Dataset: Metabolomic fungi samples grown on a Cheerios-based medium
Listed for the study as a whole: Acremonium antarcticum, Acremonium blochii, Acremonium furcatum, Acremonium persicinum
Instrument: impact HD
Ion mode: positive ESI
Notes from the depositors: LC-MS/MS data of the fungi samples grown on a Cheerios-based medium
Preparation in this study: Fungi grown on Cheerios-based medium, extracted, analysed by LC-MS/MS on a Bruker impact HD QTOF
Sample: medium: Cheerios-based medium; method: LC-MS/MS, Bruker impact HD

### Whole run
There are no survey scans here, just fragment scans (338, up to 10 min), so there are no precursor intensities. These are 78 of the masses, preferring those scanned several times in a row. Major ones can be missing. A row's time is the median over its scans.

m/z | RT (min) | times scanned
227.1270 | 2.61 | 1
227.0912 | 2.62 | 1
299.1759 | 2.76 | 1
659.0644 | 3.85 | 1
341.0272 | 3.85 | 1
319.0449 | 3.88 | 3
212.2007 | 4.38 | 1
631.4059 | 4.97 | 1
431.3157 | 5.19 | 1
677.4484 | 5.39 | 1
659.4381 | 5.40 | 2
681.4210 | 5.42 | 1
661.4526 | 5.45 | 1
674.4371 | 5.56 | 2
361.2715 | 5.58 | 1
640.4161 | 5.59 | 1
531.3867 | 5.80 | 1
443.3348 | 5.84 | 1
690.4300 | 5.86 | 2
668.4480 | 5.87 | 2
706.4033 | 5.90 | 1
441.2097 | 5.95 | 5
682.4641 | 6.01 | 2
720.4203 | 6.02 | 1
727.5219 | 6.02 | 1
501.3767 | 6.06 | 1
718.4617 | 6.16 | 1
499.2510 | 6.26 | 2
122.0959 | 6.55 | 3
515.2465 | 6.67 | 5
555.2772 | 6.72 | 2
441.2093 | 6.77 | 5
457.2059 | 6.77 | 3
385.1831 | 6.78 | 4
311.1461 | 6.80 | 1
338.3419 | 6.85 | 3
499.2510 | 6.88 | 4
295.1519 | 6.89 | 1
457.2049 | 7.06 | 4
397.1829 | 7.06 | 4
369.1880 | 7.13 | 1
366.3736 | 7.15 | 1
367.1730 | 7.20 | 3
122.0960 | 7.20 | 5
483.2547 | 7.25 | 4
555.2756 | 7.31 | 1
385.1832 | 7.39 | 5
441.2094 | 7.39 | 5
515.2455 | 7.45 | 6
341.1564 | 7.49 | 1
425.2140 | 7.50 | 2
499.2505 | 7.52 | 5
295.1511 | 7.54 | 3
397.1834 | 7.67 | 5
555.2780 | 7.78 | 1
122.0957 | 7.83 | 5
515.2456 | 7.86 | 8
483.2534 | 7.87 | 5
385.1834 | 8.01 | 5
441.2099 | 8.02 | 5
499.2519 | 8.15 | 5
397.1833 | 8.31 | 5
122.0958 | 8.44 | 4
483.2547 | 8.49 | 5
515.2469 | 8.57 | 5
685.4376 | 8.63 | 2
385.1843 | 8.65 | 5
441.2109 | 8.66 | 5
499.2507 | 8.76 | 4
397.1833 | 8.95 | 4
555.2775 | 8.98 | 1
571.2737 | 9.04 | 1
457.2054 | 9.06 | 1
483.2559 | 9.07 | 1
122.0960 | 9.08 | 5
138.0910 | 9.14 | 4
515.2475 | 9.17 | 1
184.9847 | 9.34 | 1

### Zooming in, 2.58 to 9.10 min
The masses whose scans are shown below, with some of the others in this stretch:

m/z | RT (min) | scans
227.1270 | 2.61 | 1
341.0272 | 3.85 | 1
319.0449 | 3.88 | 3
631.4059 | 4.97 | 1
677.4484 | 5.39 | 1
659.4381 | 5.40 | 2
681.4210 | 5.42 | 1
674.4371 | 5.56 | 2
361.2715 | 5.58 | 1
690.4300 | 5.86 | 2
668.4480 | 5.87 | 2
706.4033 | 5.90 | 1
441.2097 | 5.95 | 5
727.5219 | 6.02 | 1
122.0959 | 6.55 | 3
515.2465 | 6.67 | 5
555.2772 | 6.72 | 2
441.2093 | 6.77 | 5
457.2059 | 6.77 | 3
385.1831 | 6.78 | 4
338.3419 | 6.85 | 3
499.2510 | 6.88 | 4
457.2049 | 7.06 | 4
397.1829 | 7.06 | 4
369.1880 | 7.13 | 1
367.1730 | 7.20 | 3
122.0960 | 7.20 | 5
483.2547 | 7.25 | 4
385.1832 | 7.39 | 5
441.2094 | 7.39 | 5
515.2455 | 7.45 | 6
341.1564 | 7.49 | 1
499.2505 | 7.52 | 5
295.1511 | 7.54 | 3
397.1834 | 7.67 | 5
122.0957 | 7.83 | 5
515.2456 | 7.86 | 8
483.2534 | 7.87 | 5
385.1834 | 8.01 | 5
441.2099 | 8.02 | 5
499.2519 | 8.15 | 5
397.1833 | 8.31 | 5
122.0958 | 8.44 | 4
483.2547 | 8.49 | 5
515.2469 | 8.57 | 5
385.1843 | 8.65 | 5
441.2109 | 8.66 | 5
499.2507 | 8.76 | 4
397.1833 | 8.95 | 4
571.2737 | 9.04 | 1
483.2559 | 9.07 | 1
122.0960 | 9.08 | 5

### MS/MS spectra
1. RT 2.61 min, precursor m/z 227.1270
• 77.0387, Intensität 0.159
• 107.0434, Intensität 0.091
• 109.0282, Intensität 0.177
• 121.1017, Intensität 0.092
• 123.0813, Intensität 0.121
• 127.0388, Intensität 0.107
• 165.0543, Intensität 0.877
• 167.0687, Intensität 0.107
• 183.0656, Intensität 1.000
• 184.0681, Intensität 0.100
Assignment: Best ion formula, uncertain: C12H19O4+.
Peak assignments: m/z 167.0687 C9H11O3+ (C3H8O lost) | m/z 127.0388 C6H7O3+ | m/z 123.0813 C8H11O+ | m/z 121.1017 C9H13+ | m/z 109.0282 C6H5O2+ | m/z 77.0387 C6H5+

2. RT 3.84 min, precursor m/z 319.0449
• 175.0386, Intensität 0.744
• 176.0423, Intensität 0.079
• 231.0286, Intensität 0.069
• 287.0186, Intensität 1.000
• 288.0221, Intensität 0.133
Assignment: Tentatively Lateropyrone, COC(=O)c1oc(=O)c2c(O)c3c(=O)cc(C)oc3cc2c1O (C15H10O8, [M+H]+).
Peak assignments: m/z 231.0286 C12H7O5+ (C3H4O3 lost) | m/z 175.0386 C10H7O3+
Possible structures for C15H10O8 [M+H]+ (probability): Lateropyrone, COC(=O)c1oc(=O)c2c(O)c3c(=O)cc(C)oc3cc2c1O: 0.61 | COC(=O)c1c(C)c2c(=O)cc(O)c3c(O)oc(O)c(c1=O)c32: 0.25 | not listed: 0.14

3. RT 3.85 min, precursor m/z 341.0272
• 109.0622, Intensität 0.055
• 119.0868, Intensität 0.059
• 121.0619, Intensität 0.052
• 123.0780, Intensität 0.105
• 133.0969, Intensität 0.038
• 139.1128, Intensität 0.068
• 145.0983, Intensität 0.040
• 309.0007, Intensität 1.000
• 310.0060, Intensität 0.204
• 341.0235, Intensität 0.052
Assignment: Appears at about the same time as scan 2, and the two masses fit one molecule, C15H10O8, as [M+H]+ there and [M+Na]+ here. That would make the ion C15H10NaO8+.
Possible structures for C15H10O8 [M+Na]+ (probability): Lateropyrone, COC(=O)c1oc(=O)c2c(O)c3c(=O)cc(C)oc3cc2c1O: 0.31 | not listed: 0.69

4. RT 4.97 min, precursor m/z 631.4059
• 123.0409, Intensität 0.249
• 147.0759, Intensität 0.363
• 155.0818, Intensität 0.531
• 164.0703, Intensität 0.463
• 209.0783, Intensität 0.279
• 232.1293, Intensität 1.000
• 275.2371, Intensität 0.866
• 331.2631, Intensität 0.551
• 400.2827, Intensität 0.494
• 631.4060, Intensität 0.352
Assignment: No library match. Formula: undetermined.

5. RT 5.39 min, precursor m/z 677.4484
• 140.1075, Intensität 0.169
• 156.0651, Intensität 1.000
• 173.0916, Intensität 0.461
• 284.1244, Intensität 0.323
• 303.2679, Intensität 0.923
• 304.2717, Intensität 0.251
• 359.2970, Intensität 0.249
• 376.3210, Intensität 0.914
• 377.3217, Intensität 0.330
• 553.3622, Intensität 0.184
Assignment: Best ion formula, uncertain: C36H61N4O8+.
Peak assignments: m/z 376.3210 C24H42NO2+ | m/z 303.2679 C21H35O+ | m/z 284.1244 C12H18N3O5+ | m/z 173.0916 C7H13N2O3+ | m/z 156.0651 C7H10NO3+ | m/z 140.1075 C8H14NO+

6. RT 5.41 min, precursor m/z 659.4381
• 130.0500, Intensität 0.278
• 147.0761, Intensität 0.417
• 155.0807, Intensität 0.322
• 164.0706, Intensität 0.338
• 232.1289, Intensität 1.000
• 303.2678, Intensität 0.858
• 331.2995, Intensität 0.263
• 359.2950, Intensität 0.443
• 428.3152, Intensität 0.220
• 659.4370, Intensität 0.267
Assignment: Tentatively Fusaristatin A, C=C1NC(=O)C(C)C(CCC(C)C(=O)C=CC(C)=CCCC(C)CCCCCC)OC(=O)C(CCC(N)=O)NC(=O)C(C)CNC1=O or a related isomer (C36H58N4O7, [M+H]+).
Peak assignments: m/z 659.4370 precursor | m/z 428.3152 C27H42NO3+ | m/z 359.2950 C24H39O2+ | m/z 331.2995 C23H39O+ | m/z 303.2678 C21H35O+ | m/z 232.1289 C9H18N3O4+ | m/z 164.0706 C9H10NO2+ | m/z 155.0807 C7H11N2O2+ | m/z 147.0761 C5H11N2O3+ | m/z 130.0500 C5H8NO3+
Possible structures for C36H58N4O7 [M+H]+ (probability): Fusaristatin A, C=C1NC(=O)C(C)C(CCC(C)C(=O)C=CC(C)=CCCC(C)CCCCCC)OC(=O)C(CCC(N)=O)NC(=O)C(C)CNC1=O: 0.40 | not listed: 0.60

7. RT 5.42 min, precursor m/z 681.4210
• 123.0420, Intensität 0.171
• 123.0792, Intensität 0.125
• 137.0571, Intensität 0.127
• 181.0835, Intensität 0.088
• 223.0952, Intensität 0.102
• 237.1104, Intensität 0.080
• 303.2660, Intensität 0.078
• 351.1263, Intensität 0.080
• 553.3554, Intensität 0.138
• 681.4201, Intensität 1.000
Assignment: Comes out with scan 6, and the two masses fit one molecule, C36H58N4O7, as [M+H]+ there and [M+Na]+ here. Tentatively Fusaristatin A, C=C1NC(=O)C(C)C(CCC(C)C(=O)C=CC(C)=CCCC(C)CCCCCC)OC(=O)C(CCC(N)=O)NC(=O)C(C)CNC1=O or a related isomer (C36H58N4O7, [M+Na]+). Another ion of the same compound would help confirm this.
Peak assignments: m/z 681.4201 precursor | m/z 123.0792 C8H11O+

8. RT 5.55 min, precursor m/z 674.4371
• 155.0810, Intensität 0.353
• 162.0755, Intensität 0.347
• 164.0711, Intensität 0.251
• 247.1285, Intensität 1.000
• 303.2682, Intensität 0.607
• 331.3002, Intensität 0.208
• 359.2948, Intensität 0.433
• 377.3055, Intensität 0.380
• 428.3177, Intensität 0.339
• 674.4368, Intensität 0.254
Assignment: Tentatively Fusaristatin B, C=C1NC(=O)C(C)C(CCC(C)C(=O)C=CC(C)=CCCC(C)CCCCCC)OC(=O)C(CCCC(=O)O)NC(=O)C(C)CNC1=O or a related isomer (C37H59N3O8, [M+H]+).
Peak assignments: m/z 674.4368 precursor | m/z 428.3177 C27H42NO3+ | m/z 377.3055 C24H41O3+ | m/z 359.2948 C24H39O2+ | m/z 331.3002 C23H39O+ | m/z 303.2682 C21H35O+ | m/z 247.1285 C10H19N2O5+ | m/z 164.0711 C9H10NO2+ | m/z 162.0755 C6H12NO4+ | m/z 155.0810 C7H11N2O2+
Possible structures for C37H59N3O8 [M+H]+ (probability): Fusaristatin B, C=C1NC(=O)C(C)C(CCC(C)C(=O)C=CC(C)=CCCC(C)CCCCCC)OC(=O)C(CCCC(=O)O)NC(=O)C(C)CNC1=O: 0.38 | not listed: 0.62

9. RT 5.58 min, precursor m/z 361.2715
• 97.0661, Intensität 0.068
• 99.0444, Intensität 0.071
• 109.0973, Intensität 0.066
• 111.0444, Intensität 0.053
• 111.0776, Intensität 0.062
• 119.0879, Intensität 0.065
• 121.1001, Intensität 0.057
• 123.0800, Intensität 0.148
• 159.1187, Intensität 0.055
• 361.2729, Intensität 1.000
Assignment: Best ion formula, uncertain: C21H38NaO3+.
Peak assignments: m/z 361.2729 precursor | m/z 123.0800 C8H11O+ | m/z 121.1001 C9H13+ | m/z 111.0776 C5H12NaO+ | m/z 111.0444 C6H7O2+ | m/z 99.0444 C5H7O2+
Possible structures for C21H38O3 [M+Na]+ (probability): 2-methoxyethyl (9Z,12Z)-octadeca-9,12-dienoate, CCCCCC=CCC=CCCCCCCCC(=O)OCCOC: 0.42 | not listed: 0.58

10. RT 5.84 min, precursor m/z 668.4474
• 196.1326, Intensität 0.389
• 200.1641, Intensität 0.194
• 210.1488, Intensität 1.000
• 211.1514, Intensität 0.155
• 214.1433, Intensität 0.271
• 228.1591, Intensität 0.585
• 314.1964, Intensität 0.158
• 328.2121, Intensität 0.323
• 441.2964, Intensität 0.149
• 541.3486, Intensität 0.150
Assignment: Tentatively CCC(C)C1C(=O)OC(C(C)C)C(=O)N(C)C(CC(C)C)C(=O)OC(C(C)C)C(=O)N(C)C(C(C)C)C(=O)OC(C(C)C)C(=O)N1C or a related isomer (C35H61N3O9, [M+H]+).
Peak assignments: m/z 441.2964 C23H41N2O6+ | m/z 328.2121 C17H30NO5+ | m/z 314.1964 C16H28NO5+ | m/z 228.1591 C12H22NO3+ | m/z 214.1433 C11H20NO3+ | m/z 210.1488 C12H20NO2+ | m/z 200.1641 C11H22NO2+ | m/z 196.1326 C11H18NO2+

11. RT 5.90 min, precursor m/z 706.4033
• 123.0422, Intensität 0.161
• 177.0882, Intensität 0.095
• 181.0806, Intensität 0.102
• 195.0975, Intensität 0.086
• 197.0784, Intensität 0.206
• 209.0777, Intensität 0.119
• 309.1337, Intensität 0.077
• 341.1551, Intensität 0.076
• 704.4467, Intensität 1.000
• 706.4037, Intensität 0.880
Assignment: Comes out with scan 10, and the two masses fit one molecule, C35H61N3O9, as [M+H]+ there and [M+K]+ here. The ion is then C35H61KN3O9+.

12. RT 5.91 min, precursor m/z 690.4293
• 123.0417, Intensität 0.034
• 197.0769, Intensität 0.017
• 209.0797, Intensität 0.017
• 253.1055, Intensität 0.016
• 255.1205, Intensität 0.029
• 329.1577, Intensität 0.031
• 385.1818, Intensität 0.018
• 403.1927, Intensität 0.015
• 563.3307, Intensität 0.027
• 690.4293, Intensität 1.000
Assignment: Comes out with scan 10, and together they fit one molecule, C35H61N3O9, as [M+H]+ there and [M+Na]+ here. Without that clue: Tentatively Enniatin A1, CCC(C)C1C(=O)OC(C(C)C)C(=O)N(C)C(C(C)CC)C(=O)OC(C(C)C)C(=O)N(C)C(C(C)C)C(=O)OC(C(C)C)C(=O)N1C or a related isomer (C35H61N3O9, [M+Na]+).
Possible structures for C35H61N3O9 [M+Na]+ (probability): Enniatin A1, CCC(C)C1C(=O)OC(C(C)C)C(=O)N(C)C(C(C)CC)C(=O)OC(C(C)C)C(=O)N(C)C(C(C)C)C(=O)OC(C(C)C)C(=O)N1C: 0.15 | Enniatin I, CCC(C)C1OC(=O)C(C(C)C)N(C)C(=O)C(C(C)C)OC(=O)C(C(C)C)N(C)C(=O)C(C(C)CC)OC(=O)C(C(C)C)N(C)C1=O: 0.06 | Enniatin G, CC(C)CC1C(=O)OC(C(C)C)C(=O)N(C)C(C(C)C)C(=O)OC(C(C)C)C(=O)N(C)C(CC(C)C)C(=O)OC(C(C)C)C(=O)N1C: 0.05 | not listed: 0.74

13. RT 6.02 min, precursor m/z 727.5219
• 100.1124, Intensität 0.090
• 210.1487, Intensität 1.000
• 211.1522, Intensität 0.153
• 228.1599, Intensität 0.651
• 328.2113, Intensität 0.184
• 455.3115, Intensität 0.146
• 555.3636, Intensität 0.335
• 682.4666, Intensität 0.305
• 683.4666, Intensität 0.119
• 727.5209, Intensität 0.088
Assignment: Best ion formula, uncertain: C38H71N4O9+.
Peak assignments: m/z 727.5209 precursor | m/z 682.4666 C36H64N3O9+ (C2H7N lost) | m/z 555.3636 C29H51N2O8+ | m/z 455.3115 C24H43N2O6+ | m/z 328.2113 C17H30NO5+ | m/z 228.1599 C12H22NO3+ | m/z 210.1487 C12H20NO2+ | m/z 100.1124 C6H14N+

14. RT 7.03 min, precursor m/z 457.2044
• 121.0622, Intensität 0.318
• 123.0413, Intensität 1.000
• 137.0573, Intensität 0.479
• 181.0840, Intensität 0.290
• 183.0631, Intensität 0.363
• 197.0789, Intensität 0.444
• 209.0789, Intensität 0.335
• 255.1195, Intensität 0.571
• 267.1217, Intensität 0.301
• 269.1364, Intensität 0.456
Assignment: Ion C20H34NaO10+, likely [M+Na]+ of C20H34O10; structure open. A better scan would help confirm this.

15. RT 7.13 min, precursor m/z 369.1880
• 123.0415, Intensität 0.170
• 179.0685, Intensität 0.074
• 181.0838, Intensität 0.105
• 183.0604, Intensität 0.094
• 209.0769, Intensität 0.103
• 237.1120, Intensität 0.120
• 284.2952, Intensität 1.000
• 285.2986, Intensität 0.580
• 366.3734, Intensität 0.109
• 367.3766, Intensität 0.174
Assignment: Best ion formula, uncertain: C19H29O7+. This spectrum alone may not be enough to confirm it. Some main peaks are unassigned, so the spectrum may be mixed.

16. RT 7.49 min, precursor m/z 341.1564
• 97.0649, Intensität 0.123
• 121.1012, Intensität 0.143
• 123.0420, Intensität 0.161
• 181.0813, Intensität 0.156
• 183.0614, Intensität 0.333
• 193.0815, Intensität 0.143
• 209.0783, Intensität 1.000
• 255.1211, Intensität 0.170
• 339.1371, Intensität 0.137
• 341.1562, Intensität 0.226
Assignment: Best ion formula, uncertain: C15H26NaO7+. This spectrum alone may not be enough to confirm it.
Peak assignments: m/z 341.1562 precursor | m/z 121.1012 C9H13+ | m/z 97.0649 C6H9O+

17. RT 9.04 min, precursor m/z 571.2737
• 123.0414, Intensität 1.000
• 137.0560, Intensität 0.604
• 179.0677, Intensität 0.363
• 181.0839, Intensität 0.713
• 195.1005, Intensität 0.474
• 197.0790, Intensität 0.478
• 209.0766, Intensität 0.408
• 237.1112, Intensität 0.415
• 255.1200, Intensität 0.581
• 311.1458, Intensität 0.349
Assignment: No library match. Ranked ion formulas (unconfirmed): C26H44NaO12+ 0.11.

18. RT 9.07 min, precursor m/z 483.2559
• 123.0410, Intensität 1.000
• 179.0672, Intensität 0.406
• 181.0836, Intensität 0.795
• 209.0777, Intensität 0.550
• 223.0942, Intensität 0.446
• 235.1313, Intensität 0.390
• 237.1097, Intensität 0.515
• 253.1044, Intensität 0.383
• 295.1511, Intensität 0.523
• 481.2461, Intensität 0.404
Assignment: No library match. Ranked ion formulas (unconfirmed): C23H40NaO9+ 0.16.

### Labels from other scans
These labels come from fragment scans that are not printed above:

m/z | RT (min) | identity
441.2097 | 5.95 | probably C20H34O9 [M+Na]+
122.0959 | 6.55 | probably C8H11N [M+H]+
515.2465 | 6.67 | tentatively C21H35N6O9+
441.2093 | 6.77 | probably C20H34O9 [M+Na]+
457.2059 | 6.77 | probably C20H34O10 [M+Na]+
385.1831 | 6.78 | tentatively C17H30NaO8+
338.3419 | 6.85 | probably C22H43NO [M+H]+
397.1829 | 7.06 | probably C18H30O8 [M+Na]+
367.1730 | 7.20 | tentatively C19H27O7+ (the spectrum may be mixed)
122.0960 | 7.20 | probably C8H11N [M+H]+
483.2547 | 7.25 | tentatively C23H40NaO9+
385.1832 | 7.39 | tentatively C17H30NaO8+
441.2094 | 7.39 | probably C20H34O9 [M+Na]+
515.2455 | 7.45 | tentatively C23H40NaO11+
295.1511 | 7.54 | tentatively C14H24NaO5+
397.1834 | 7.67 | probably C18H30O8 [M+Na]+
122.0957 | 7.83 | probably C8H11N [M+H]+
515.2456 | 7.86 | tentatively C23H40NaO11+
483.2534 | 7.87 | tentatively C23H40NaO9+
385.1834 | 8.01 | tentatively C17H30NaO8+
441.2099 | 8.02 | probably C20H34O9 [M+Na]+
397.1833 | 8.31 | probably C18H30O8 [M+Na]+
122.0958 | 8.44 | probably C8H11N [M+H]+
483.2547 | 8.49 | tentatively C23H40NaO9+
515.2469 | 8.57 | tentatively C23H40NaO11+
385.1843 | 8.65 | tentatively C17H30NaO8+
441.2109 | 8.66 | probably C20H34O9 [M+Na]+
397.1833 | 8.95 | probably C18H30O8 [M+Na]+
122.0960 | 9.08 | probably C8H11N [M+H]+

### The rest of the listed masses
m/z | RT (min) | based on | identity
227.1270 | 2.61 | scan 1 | tentatively C12H19O4+
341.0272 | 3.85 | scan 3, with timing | probably [M+Na]+ of the molecule that gives 319.0449 (tentatively Lateropyrone)
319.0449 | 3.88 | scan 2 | tentatively Lateropyrone, C15H10O8 [M+H]+
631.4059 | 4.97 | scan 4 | not assigned
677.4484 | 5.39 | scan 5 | tentatively C36H61N4O8+
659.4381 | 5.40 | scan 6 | tentatively Fusaristatin A or an isomer, C36H58N4O7 [M+H]+
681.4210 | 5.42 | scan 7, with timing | probably [M+Na]+ of the molecule that gives 659.4381 (tentatively Fusaristatin A or an isomer)
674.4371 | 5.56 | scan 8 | tentatively Fusaristatin B or an isomer, C37H59N3O8 [M+H]+
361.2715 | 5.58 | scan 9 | tentatively C21H38NaO3+
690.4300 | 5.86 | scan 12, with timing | tentatively Enniatin A1 or an isomer, C35H61N3O9 [M+Na]+, though it may just be [M+Na]+ of the molecule that gives 668.4480 (C35H61N3O9)
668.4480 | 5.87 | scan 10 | tentatively CCC(C)C1C(=O)OC(C(C)C)C(=O)N(C)C(CC(C)C)C(=O)OC(C(C)C)C(=O)N(C)C(C(C)C)C(=O)OC(C(C)C)C(=O)N1C or an isomer, C35H61N3O9 [M+H]+
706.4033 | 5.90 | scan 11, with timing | probably [M+K]+ of the molecule that gives 668.4480 (C35H61N3O9)
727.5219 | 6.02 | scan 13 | tentatively C38H71N4O9+
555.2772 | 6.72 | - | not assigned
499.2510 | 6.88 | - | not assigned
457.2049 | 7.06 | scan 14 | probably C20H34O10 [M+Na]+
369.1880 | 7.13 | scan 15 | tentatively C19H29O7+ (the spectrum may be mixed)
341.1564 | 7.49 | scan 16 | tentatively C15H26NaO7+
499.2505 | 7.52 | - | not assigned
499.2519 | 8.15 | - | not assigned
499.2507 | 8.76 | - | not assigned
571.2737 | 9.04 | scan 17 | not assigned
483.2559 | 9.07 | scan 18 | not assigned

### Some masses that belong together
- At 3.88 min, 2 masses probably come from one molecule, tentatively Lateropyrone (C15H10O8): 319.0449 [M+H]+ and 341.0272 [M+Na]+.
- At 5.40 min, 2 masses probably come from one molecule, tentatively Fusaristatin A or an isomer (C36H58N4O7): 659.4381 [M+H]+ and 681.4210 [M+Na]+.
- At 5.87 min, 2 masses probably come from one molecule, tentatively CCC(C)C1C(=O)OC(C(C)C)C(=O)N(C)C(CC(C)C)C(=O)OC(C(C)C)C(=O)N(C)C(C(C)C)C(=O)OC(C(C)C)C(=O)N1C or an isomer (C35H61N3O9): 668.4480 [M+H]+ and 706.4033 [M+K]+.